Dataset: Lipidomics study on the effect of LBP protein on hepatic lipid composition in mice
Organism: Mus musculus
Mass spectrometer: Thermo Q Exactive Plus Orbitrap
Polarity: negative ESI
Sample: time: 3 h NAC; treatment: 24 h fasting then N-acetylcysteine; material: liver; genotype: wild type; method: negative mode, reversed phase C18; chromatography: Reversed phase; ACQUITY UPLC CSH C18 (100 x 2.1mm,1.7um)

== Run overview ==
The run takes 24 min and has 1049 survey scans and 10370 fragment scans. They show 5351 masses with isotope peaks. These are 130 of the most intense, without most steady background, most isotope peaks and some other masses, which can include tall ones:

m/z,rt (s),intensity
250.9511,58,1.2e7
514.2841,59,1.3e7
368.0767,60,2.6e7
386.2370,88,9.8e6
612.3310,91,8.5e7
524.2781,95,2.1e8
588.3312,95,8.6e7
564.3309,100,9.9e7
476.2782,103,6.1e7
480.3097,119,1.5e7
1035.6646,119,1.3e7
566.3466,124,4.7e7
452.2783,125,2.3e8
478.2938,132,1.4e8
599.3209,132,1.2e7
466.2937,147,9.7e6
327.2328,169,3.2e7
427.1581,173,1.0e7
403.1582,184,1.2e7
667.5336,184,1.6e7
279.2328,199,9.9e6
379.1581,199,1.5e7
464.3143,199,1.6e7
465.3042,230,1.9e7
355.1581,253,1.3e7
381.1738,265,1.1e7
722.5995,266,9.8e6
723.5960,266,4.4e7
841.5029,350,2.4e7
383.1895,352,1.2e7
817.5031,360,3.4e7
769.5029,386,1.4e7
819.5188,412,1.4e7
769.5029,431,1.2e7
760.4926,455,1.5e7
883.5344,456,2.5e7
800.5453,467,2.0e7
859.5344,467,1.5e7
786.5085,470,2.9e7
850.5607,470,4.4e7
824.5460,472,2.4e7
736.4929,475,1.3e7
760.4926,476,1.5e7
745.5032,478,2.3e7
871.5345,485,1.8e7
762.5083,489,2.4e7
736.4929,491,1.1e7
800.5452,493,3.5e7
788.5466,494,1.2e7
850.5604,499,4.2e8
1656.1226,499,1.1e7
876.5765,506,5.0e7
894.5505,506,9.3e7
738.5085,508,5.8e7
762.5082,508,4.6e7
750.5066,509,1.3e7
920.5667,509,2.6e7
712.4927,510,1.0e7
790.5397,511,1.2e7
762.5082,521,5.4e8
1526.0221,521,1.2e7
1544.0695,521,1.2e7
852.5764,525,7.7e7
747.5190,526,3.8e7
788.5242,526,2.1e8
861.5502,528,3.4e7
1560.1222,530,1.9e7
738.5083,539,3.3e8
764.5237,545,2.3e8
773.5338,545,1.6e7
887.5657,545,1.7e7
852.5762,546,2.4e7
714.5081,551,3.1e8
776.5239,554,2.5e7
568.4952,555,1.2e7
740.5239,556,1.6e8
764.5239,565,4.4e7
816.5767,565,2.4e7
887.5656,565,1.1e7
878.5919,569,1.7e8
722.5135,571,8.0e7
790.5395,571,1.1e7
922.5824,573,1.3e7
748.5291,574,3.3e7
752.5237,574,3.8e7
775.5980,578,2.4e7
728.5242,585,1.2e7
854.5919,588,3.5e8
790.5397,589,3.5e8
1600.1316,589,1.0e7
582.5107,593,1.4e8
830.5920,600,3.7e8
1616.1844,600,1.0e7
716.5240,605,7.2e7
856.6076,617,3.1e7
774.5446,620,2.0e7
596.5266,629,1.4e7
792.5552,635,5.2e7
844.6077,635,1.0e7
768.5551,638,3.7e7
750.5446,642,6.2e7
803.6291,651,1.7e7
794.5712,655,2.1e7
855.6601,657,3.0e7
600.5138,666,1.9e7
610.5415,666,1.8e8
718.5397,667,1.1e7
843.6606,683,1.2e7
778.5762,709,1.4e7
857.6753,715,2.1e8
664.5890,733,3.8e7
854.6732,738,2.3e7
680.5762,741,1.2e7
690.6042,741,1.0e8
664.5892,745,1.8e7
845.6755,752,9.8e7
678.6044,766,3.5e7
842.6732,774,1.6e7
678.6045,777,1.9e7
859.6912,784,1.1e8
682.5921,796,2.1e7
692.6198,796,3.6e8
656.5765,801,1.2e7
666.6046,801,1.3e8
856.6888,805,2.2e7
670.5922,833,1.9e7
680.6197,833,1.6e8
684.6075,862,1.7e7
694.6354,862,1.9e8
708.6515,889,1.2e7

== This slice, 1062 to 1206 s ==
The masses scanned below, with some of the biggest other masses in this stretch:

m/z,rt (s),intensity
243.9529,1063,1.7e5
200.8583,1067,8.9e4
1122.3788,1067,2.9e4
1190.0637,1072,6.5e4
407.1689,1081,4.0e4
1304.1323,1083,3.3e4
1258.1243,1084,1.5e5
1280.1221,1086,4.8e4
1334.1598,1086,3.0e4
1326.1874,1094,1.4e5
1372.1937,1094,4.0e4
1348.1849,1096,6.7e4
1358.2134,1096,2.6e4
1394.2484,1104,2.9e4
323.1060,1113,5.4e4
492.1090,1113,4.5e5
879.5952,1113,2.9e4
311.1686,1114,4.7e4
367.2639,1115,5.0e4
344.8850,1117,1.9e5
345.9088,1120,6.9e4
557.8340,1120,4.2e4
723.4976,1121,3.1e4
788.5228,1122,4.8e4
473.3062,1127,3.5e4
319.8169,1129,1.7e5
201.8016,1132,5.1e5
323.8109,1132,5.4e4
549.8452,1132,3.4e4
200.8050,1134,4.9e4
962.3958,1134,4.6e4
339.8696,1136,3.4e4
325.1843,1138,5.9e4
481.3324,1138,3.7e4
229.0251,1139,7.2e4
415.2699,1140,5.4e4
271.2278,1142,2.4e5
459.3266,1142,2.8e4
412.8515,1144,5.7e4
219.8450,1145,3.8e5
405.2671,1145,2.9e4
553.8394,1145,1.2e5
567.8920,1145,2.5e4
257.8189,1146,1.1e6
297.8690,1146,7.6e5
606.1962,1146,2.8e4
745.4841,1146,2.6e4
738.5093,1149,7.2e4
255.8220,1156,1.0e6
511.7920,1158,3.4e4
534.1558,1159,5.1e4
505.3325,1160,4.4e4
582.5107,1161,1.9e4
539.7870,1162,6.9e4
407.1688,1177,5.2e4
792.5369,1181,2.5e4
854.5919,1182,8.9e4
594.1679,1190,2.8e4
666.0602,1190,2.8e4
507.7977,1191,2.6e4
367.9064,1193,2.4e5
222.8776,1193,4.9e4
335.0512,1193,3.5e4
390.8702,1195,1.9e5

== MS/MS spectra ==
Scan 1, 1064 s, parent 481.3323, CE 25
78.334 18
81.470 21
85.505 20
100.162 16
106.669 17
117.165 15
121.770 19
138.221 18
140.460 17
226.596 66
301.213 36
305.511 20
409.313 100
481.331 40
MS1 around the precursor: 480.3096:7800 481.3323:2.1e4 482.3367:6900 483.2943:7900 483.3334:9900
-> Best ion formula, uncertain: C31H45O4-. This scan alone may not settle the call. Some main peaks are unassigned, so the spectrum may be mixed.

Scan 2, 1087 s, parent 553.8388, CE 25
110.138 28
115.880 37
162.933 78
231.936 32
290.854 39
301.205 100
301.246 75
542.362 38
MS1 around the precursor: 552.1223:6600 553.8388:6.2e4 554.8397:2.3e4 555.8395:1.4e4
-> Reads as inorganic or metal-containing ion. This scan alone may not settle the call. Estimated probability 0.78.

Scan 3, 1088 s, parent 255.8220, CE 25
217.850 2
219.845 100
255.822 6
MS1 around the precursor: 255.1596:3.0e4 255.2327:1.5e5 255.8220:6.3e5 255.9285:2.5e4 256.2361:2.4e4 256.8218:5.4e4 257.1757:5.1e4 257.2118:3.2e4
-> Reads as inorganic or metal-containing ion. This scan alone may not settle the call. Estimated probability 0.78.

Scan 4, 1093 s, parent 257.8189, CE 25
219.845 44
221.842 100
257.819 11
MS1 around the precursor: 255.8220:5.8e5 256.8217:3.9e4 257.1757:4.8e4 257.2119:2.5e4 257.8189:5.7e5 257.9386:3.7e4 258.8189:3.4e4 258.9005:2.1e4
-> Reads as inorganic or metal-containing ion. Estimated probability 0.80.

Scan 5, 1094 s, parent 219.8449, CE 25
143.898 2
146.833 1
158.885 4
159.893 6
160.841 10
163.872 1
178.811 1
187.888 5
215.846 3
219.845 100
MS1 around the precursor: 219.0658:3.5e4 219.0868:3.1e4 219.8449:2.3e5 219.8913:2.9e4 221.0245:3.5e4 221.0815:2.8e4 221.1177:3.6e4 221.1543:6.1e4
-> Reads as inorganic or metal-containing ion. Estimated probability 0.80.

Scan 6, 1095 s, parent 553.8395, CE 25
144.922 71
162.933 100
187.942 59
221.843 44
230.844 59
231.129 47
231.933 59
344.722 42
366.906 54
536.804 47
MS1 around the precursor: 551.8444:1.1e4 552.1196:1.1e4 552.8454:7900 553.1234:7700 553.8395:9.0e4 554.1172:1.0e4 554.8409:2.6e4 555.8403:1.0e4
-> Reads as inorganic or metal-containing ion. Estimated probability 0.65.

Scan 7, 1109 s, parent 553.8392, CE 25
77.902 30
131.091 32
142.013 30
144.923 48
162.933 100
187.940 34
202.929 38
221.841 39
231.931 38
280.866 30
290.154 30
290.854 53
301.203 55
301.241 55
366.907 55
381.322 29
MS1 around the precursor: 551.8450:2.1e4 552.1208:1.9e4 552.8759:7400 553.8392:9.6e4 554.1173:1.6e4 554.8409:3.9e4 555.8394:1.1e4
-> Reads as inorganic or metal-containing ion. Estimated probability 0.80.

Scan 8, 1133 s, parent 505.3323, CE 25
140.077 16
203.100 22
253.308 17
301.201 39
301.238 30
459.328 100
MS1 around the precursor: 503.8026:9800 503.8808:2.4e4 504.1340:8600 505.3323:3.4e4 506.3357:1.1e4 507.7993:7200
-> Best ion formula, uncertain: C33H45O4-. Estimated probability 0.76.
Peaks:
- 301.238: C17H33O4-
- 459.328: C32H43O2- (loss of CH2O2)

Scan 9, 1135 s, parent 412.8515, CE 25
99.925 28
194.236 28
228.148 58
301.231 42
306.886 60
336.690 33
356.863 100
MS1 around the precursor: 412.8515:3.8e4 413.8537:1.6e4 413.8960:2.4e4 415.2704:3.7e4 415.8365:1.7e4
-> Reads as inorganic or metal-containing ion. This scan alone may not settle the call. Estimated probability 0.78.

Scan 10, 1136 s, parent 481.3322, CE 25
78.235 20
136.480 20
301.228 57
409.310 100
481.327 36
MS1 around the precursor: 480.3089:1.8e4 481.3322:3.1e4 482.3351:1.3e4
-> Best ion formula, uncertain: C31H45O4-. This scan alone may not settle the call. Estimated probability 0.86.
Structure candidates for C31H46O4 [M-H]-, most likely first:
- Poricoic acid C, C=C(CCC(C(=O)O)C1CCC2(C)C3=CCC(C(=C)C)C(C)(CCC(=O)O)C3=CCC12C)C(C)C 28%
- something else 72%
Peaks:
- 409.310: C28H41O2- (loss of C3H4O2)
- 481.327: C31H45O4- (precursor)

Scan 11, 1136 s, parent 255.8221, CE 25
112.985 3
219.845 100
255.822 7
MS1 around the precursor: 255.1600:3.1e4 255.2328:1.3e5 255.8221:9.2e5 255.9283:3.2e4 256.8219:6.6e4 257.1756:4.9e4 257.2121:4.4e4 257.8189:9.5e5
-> Reads as inorganic or metal-containing ion. This scan alone may not settle the call. Estimated probability 0.78.

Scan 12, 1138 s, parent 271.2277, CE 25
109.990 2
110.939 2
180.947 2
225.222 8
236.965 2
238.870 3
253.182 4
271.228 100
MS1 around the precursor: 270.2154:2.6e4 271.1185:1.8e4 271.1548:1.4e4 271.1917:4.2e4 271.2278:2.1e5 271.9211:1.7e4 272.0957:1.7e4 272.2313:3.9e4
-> Ion formula C16H31O3-; adduct and structure open. This scan alone may not settle the call.

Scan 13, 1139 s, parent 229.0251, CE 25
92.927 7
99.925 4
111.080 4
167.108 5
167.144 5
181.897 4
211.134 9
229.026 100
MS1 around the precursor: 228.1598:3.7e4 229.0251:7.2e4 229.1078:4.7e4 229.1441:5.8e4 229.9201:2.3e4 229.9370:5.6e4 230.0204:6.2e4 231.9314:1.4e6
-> Reads as inorganic or metal-containing ion. This scan alone may not settle the call. Estimated probability 0.78. The spectrum may be mixed.

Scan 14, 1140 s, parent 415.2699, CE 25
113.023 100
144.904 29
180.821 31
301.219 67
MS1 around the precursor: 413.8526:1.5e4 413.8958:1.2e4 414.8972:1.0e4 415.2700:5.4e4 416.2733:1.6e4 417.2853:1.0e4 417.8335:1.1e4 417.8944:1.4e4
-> Best ion formula, uncertain: C22H39O7-. This scan alone may not settle the call.

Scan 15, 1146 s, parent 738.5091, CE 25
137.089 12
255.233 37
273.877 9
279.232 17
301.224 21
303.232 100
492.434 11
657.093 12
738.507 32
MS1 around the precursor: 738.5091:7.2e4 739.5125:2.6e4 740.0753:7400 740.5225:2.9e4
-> Ion C41H73NO8P-, likely [M-H]- of C41H74NO8P; structure open. Estimated probability 0.97. Class: Glycerophospholipids.
Peaks:
- 255.233: C16H31O2-
- 279.232: C18H31O2-
- 303.232: C20H31O2-
- 738.507: C41H73NO8P- (precursor)

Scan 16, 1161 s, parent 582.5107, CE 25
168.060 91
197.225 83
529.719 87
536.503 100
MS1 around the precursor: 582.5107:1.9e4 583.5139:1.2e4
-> Ion formula C35H68NO5-; adduct and structure open.

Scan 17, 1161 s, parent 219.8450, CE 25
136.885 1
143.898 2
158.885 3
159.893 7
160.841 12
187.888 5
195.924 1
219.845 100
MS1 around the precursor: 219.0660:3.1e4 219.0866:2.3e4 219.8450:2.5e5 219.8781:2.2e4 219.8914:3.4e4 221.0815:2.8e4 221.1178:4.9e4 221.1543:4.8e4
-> Reads as inorganic or metal-containing ion. Estimated probability 0.80.

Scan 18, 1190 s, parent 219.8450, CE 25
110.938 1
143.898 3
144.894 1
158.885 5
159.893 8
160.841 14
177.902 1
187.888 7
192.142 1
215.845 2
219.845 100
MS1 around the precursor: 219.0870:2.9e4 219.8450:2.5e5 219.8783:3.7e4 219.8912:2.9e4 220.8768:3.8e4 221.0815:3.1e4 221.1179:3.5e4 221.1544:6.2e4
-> Reads as inorganic or metal-containing ion. This scan alone may not settle the call. Estimated probability 0.78.

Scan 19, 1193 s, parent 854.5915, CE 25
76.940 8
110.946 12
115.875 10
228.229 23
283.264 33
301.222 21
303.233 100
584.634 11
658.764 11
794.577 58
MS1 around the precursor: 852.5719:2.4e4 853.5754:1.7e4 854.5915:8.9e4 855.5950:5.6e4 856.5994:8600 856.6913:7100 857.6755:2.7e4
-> Ion formula C47H85NO10P-; adduct and structure open. This scan alone may not settle the call.

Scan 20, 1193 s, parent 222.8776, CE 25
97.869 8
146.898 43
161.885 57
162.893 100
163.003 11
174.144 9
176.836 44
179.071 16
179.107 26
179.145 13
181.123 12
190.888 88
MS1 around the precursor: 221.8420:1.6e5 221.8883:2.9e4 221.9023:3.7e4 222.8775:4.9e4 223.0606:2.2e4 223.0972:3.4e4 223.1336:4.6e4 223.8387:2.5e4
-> Reads as inorganic or metal-containing ion. Estimated probability 0.80. The spectrum may be mixed.

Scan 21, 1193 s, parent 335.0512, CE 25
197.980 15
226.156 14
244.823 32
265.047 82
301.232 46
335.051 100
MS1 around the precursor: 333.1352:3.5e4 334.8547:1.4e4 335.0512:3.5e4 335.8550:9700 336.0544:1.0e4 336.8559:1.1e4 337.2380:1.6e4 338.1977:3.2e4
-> Bisphenol AF, Oc1ccc(C(c2ccc(O)cc2)(C(F)(F)F)C(F)(F)F)cc1 or a close isomer (C15H10F6O2, [M-H]-).

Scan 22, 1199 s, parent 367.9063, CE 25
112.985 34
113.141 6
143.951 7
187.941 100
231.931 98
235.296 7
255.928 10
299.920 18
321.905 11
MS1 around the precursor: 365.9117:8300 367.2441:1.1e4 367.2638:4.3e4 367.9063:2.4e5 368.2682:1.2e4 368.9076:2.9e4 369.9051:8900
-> Reads as inorganic or metal-containing ion. Estimated probability 0.80.

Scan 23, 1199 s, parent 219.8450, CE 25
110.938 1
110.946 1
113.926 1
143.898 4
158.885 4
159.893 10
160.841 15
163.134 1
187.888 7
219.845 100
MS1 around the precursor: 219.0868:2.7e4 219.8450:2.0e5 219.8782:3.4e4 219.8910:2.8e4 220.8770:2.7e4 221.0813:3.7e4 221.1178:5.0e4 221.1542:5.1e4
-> Reads as inorganic or metal-containing ion. Estimated probability 0.80.

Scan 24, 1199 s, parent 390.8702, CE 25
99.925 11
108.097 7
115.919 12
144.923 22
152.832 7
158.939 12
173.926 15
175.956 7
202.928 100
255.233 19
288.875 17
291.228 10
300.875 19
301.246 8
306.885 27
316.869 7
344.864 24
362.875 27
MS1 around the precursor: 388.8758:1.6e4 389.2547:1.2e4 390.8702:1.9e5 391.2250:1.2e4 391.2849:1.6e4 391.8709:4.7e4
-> Reads as inorganic or metal-containing ion. Estimated probability 0.80.

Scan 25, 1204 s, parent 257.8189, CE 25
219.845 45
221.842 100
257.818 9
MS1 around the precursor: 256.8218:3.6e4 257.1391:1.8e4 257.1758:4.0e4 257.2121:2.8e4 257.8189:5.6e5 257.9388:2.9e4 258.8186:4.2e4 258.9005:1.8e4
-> Reads as inorganic or metal-containing ion. This scan alone may not settle the call. Estimated probability 0.78.

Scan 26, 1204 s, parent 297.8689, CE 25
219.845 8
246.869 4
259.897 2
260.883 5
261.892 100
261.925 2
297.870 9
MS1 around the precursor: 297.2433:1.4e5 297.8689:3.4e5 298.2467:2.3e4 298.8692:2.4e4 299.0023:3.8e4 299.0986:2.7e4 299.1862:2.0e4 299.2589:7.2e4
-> Reads as inorganic or metal-containing ion. Estimated probability 0.80.

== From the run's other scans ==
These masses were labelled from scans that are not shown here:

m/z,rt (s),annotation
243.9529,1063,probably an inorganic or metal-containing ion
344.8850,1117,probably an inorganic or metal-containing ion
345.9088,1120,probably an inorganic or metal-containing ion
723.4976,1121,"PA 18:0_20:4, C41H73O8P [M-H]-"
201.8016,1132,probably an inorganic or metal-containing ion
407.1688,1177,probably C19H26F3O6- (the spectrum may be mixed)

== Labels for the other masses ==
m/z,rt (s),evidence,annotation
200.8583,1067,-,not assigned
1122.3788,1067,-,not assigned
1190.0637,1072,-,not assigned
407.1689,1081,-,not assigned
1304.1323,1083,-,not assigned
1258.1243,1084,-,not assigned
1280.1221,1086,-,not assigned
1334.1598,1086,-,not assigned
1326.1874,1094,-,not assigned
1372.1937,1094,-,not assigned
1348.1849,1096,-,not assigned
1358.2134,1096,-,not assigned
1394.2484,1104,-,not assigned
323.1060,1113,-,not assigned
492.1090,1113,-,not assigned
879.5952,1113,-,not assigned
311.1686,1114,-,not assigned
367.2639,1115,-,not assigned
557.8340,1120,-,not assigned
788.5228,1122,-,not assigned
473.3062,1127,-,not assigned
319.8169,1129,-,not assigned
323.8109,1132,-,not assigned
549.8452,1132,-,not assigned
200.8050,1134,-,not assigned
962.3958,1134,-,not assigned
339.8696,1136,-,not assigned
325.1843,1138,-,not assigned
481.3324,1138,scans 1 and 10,tentatively C31H45O4- (the spectrum may be mixed)
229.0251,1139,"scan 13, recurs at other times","probably an inorganic or metal-containing ion (perhaps background, or a peak's tail)"
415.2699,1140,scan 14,tentatively C22H39O7-
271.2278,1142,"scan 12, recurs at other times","probably C16H31O3- (perhaps background, or a peak's tail)"
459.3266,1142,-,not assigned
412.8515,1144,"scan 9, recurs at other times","probably an inorganic or metal-containing ion (perhaps background, or a peak's tail)"
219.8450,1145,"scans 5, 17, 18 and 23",probably an inorganic or metal-containing ion
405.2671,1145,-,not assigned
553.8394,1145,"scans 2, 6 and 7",probably an inorganic or metal-containing ion
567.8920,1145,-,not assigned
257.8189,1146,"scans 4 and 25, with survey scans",probably an isotope peak of 255.8220
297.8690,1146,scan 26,probably an inorganic or metal-containing ion
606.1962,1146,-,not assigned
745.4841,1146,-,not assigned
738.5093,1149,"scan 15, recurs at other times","probably C41H74NO8P [M-H]- (perhaps background, or a peak's tail)"
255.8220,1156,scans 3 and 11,probably an inorganic or metal-containing ion
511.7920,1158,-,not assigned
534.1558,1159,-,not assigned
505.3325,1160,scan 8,tentatively C33H45O4-
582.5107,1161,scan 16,probably C35H68NO5-
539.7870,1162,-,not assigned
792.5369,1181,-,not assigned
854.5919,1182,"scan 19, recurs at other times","probably C47H85NO10P- (perhaps background, or a peak's tail)"
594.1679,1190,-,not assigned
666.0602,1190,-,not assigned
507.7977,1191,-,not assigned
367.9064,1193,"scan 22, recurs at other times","probably an inorganic or metal-containing ion (perhaps background, or a peak's tail)"
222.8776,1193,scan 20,probably an inorganic or metal-containing ion
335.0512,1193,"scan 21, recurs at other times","likely Bisphenol AF or an isomer, C15H10F6O2 [M-H]-, usually a lab contaminant (perhaps background, or a peak's tail)"
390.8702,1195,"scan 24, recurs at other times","probably an inorganic or metal-containing ion (perhaps background, or a peak's tail)"